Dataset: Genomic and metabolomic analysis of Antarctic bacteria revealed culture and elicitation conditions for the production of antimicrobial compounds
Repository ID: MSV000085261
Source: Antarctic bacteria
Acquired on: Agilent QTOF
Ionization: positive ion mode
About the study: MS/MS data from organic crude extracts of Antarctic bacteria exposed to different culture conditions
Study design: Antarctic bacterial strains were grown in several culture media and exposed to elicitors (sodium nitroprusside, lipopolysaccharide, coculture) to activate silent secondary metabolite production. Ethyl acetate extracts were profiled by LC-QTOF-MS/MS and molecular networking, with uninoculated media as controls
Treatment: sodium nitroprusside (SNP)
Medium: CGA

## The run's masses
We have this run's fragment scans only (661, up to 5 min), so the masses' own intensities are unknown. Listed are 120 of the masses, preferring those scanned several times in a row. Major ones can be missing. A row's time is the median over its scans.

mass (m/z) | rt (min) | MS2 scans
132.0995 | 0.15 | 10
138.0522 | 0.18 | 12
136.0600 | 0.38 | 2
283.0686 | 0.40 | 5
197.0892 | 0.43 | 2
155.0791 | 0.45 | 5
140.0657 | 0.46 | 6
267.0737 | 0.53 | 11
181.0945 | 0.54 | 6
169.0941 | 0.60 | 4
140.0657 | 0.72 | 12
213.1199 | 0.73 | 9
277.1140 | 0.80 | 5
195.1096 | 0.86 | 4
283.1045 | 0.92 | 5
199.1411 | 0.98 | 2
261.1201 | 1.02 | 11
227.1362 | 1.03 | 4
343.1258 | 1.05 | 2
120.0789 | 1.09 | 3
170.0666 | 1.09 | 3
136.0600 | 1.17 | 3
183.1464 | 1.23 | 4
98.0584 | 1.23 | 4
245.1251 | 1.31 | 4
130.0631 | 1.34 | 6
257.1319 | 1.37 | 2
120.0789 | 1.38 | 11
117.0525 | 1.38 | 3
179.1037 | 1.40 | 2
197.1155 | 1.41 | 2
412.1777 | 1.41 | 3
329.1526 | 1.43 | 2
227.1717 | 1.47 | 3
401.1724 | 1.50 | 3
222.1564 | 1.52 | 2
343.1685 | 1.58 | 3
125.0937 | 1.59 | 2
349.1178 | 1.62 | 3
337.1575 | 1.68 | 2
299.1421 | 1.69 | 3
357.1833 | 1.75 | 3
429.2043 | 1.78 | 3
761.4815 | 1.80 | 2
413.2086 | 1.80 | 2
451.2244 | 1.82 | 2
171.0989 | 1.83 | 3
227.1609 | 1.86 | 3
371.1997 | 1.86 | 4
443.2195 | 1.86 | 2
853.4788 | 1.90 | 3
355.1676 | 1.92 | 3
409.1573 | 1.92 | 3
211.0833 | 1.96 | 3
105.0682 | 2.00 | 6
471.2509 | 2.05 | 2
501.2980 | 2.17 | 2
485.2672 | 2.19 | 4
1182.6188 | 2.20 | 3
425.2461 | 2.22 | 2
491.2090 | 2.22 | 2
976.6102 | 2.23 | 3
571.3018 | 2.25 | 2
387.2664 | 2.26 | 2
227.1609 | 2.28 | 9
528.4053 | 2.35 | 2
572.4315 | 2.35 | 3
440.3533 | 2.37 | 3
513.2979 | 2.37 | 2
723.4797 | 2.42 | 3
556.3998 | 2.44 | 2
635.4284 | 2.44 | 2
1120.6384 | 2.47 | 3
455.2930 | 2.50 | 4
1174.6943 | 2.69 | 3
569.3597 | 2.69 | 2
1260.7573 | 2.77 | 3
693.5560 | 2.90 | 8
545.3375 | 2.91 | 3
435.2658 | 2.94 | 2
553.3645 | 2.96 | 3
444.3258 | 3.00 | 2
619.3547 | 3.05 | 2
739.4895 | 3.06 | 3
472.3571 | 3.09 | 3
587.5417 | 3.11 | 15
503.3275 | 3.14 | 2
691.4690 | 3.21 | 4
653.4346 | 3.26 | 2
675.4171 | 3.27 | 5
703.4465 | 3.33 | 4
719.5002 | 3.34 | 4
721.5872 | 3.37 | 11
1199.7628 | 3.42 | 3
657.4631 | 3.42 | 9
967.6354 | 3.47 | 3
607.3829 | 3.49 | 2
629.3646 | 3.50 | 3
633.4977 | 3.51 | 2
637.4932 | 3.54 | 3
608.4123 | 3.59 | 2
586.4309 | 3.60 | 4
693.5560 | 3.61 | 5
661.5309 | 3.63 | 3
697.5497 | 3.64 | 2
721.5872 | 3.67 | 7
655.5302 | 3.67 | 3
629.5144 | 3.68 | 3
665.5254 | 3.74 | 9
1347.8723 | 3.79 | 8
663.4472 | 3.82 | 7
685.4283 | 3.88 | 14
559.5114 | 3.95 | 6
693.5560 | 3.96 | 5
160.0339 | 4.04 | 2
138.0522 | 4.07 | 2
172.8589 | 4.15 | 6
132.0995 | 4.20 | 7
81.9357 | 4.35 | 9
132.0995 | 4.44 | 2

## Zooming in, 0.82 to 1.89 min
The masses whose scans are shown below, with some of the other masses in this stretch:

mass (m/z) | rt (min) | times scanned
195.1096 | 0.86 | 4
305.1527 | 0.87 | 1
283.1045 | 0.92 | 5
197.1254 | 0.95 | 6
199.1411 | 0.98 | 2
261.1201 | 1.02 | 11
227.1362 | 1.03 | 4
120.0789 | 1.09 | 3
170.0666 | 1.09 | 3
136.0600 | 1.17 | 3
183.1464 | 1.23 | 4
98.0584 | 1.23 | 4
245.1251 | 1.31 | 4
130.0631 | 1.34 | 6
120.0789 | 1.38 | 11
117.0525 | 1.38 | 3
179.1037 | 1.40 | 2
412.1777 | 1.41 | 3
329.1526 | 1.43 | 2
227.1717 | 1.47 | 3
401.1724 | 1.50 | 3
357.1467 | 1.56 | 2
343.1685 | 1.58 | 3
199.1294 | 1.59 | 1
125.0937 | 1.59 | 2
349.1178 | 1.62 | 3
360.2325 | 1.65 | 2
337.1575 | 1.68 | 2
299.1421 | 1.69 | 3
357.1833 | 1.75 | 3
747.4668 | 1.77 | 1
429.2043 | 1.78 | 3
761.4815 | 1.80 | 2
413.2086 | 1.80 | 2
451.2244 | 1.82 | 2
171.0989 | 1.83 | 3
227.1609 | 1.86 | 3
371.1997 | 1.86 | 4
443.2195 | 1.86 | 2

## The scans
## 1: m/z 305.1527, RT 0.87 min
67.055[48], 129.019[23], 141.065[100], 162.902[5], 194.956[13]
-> By mass alone: 67.055 C5H7+. Candidate ion formulas, none certain: C13H25N2O4S+, score 0.13. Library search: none.

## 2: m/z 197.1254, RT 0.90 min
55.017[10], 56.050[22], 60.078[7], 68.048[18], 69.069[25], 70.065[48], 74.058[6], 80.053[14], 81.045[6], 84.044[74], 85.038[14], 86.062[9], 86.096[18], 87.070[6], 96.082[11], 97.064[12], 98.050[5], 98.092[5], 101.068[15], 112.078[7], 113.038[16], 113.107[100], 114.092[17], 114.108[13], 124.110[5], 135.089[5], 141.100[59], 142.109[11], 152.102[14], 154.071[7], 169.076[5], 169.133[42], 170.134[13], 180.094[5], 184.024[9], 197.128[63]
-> Likely formula C10H16N2O2 ([M+H]+, ion C10H17N2O2+).
Candidates for C10H16N2O2 [M+H]+, with the chance of each:
- Fasoracetam, O=C1CCC(C(=O)N2CCCCC2)N1: 26%
- CC(C)CC1C(=O)NC2CCC(=O)N21: 4%
- none of these: 70%
Peaks:
- m/z 55.017 C3H3O+
- m/z 56.050 C3H6N+
- m/z 68.048 C4H6N+
- m/z 69.069 C5H9+
- m/z 70.065 C4H8N+
- m/z 81.045 C4H5N2+
- m/z 84.044 C4H6NO+
- m/z 85.038 C3H5N2O+
- m/z 86.096 C5H12N+
- m/z 97.064 C6H9O+
- m/z 113.107 C6H13N2+
- m/z 114.092 C6H12NO+
- m/z 124.110 C8H14N+
- m/z 141.100 C7H13N2O+
- m/z 169.133 C9H17N2O+
- m/z 197.128 C10H17N2O2+ precursor

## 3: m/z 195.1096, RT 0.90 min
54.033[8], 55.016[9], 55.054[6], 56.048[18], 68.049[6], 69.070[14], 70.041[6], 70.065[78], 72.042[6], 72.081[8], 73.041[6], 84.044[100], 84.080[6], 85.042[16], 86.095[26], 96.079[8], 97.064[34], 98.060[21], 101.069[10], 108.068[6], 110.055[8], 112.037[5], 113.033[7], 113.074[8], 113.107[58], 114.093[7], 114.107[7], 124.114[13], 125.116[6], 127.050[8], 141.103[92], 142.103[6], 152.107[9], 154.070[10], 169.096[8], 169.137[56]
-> By mass alone: 114.093 C6H12NO+, 113.107 C6H13N2+, 113.033 C4H5N2O2+, 101.069 C4H9N2O+, 86.095 C5H12N+, 84.080 C5H10N+, 72.081 C4H10N+, 70.065 C4H8N+, 69.070 C5H9+, 56.048 C3H6N+, 55.054 C4H7+, 55.016 C3H3O+, 54.033 C3H4N+. Commonly read as 86.095 (leucine or isoleucine immonium), 70.065 (proline immonium), though other structures fit. No formula scored well. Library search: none.

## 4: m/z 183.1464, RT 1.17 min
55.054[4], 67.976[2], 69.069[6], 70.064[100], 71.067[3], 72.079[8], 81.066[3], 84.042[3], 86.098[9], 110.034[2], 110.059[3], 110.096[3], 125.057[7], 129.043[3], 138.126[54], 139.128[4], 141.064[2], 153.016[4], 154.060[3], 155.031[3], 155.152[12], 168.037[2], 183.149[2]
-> Likely formula C10H18N2O ([M+H]+, ion C10H19N2O+). Likely class: Carboxylic acids and derivatives.
Peaks:
- m/z 55.054 C4H7+
- m/z 69.069 C5H9+
- m/z 70.064 C4H8N+
- m/z 72.079 C4H10N+
- m/z 86.098 C5H12N+
- m/z 138.126 C9H16N+
- m/z 155.152 C9H19N2+
- m/z 183.149 C10H19N2O+ precursor

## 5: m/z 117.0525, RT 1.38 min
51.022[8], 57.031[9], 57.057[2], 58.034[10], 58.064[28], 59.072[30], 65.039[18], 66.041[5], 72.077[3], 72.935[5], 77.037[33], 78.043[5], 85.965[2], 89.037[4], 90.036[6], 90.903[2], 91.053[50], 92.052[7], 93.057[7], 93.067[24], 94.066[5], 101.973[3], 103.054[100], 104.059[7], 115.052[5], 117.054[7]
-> No formula scored well. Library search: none.

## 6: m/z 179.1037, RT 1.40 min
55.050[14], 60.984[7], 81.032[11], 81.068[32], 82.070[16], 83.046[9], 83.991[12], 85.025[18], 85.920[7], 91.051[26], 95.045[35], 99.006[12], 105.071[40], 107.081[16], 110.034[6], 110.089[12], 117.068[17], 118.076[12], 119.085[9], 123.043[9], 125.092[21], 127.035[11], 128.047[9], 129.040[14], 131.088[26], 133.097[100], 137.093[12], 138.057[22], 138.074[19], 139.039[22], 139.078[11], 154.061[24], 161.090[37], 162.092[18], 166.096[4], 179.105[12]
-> Precursor loses C2H2O to 137.093, CH2O2 to 133.097. No formula scored well. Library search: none.

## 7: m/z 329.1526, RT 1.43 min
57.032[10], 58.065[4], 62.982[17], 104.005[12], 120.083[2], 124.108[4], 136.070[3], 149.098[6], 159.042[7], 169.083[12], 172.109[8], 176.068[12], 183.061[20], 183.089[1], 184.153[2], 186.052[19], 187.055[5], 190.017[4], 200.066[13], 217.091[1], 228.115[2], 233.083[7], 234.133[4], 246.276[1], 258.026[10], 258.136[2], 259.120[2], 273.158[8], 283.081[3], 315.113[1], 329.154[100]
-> By mass alone: 58.065 C3H8N+, 57.032 C3H5O+. No formula scored well. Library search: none.

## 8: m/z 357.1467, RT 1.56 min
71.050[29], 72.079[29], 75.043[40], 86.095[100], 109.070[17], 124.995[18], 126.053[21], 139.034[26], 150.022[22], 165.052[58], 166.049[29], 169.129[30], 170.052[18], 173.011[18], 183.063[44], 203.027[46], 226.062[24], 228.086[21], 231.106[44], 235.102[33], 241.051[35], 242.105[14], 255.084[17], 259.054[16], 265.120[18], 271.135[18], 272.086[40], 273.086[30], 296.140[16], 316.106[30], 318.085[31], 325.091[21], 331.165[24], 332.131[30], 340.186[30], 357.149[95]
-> By mass alone: 86.095 C5H12N+, 75.043 C3H7O2+, 71.050 C4H7O+. Commonly read as 86.095 (leucine or isoleucine immonium), though other structures fit. No formula scored well. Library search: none.

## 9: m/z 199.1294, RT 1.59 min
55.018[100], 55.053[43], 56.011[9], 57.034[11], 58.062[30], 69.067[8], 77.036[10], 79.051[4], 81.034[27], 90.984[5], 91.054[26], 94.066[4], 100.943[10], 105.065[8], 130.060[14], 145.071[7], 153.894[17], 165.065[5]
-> By mass alone: 55.053 C4H7+. No formula scored well. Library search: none.

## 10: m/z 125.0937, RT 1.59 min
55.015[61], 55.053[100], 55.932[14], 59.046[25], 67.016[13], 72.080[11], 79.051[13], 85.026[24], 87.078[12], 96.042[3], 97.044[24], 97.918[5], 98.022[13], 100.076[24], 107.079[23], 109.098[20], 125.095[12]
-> Precursor loses C2H6O to 79.051. By mass alone: 55.053 C4H7+. No formula scored well. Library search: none.

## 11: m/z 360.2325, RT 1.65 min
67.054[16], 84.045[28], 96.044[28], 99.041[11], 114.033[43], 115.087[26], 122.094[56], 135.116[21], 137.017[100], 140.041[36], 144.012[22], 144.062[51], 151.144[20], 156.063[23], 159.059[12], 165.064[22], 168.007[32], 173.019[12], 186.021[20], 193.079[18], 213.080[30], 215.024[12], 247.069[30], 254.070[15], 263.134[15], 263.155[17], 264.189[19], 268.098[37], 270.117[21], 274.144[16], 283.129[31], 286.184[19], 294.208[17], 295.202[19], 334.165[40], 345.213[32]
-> By mass alone: 115.087 C5H11N2O+, 84.045 C4H6NO+. Commonly read as 84.045 (glutamate or glutamine fragment), though other structures fit. No formula scored well. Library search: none.

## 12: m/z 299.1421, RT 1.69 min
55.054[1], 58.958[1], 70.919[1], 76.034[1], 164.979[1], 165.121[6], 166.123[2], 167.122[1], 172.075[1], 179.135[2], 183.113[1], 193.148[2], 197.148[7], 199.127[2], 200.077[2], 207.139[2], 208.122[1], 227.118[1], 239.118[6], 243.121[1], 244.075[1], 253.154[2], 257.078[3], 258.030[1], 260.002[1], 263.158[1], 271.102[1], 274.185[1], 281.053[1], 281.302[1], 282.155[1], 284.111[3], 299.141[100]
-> By mass alone: 165.121 C6H17N2O3+, 55.054 C4H7+. No formula scored well. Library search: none.

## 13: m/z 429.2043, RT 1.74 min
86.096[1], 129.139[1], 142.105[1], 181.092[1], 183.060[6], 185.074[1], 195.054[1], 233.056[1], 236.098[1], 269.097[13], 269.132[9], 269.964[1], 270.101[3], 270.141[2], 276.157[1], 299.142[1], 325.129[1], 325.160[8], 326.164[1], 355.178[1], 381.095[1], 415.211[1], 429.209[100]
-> By mass alone: 129.139 C7H17N2+, 86.096 C5H12N+. Candidate ion formulas, none certain: C19H30N6NaO2S+, score 0.12. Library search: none.

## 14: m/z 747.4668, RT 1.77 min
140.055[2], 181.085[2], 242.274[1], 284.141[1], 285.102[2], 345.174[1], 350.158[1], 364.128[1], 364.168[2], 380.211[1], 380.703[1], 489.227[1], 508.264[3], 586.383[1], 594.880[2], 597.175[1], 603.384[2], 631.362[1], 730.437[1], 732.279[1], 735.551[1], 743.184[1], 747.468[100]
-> Precursor loses NH3 to 730.437. Candidate ion formulas, none certain: C43H63N4O7+, score 0.09. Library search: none.

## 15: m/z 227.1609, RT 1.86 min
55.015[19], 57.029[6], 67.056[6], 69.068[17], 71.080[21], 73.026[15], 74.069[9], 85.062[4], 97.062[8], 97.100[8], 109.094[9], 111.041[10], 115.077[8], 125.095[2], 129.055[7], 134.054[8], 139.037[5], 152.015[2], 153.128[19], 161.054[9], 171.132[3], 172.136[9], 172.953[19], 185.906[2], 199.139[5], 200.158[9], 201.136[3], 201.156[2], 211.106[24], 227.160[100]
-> By mass alone: 97.100 C7H13+. No formula scored well. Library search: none.

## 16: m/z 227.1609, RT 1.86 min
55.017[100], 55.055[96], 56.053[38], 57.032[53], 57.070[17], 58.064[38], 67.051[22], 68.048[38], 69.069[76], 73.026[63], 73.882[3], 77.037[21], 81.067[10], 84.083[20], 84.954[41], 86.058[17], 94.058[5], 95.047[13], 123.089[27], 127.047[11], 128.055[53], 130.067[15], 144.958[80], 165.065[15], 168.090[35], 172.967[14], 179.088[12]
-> By mass alone: 69.069 C5H9+, 57.070 C4H9+, 57.032 C3H5O+, 55.017 C3H3O+. No formula scored well. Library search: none.

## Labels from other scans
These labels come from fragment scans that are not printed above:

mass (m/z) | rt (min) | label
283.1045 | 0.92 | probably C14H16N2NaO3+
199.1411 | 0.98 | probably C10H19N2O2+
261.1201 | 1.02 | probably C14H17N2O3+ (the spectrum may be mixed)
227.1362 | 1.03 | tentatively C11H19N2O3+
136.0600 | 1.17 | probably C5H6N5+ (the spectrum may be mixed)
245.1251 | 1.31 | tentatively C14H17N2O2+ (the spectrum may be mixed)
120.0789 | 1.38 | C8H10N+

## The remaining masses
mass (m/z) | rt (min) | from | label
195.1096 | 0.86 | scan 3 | unknown
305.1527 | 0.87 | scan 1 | unknown
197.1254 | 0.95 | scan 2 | probably C10H16N2O2 [M+H]+
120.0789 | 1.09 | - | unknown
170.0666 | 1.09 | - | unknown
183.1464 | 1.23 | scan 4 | probably C10H18N2O [M+H]+
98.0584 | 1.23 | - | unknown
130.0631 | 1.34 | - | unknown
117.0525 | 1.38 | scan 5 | unknown
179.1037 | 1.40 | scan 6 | unknown
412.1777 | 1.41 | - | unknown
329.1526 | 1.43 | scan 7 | unknown
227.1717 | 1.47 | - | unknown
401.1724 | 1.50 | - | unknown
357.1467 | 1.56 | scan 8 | unknown
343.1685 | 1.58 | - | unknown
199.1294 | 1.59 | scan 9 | unknown
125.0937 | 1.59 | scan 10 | unknown
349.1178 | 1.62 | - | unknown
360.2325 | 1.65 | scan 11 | unknown
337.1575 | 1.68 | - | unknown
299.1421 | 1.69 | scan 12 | unknown
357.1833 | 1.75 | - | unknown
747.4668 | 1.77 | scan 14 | unknown
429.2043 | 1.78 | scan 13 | unknown
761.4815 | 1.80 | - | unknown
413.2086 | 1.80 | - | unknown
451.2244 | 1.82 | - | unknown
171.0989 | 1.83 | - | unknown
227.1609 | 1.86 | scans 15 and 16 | unknown
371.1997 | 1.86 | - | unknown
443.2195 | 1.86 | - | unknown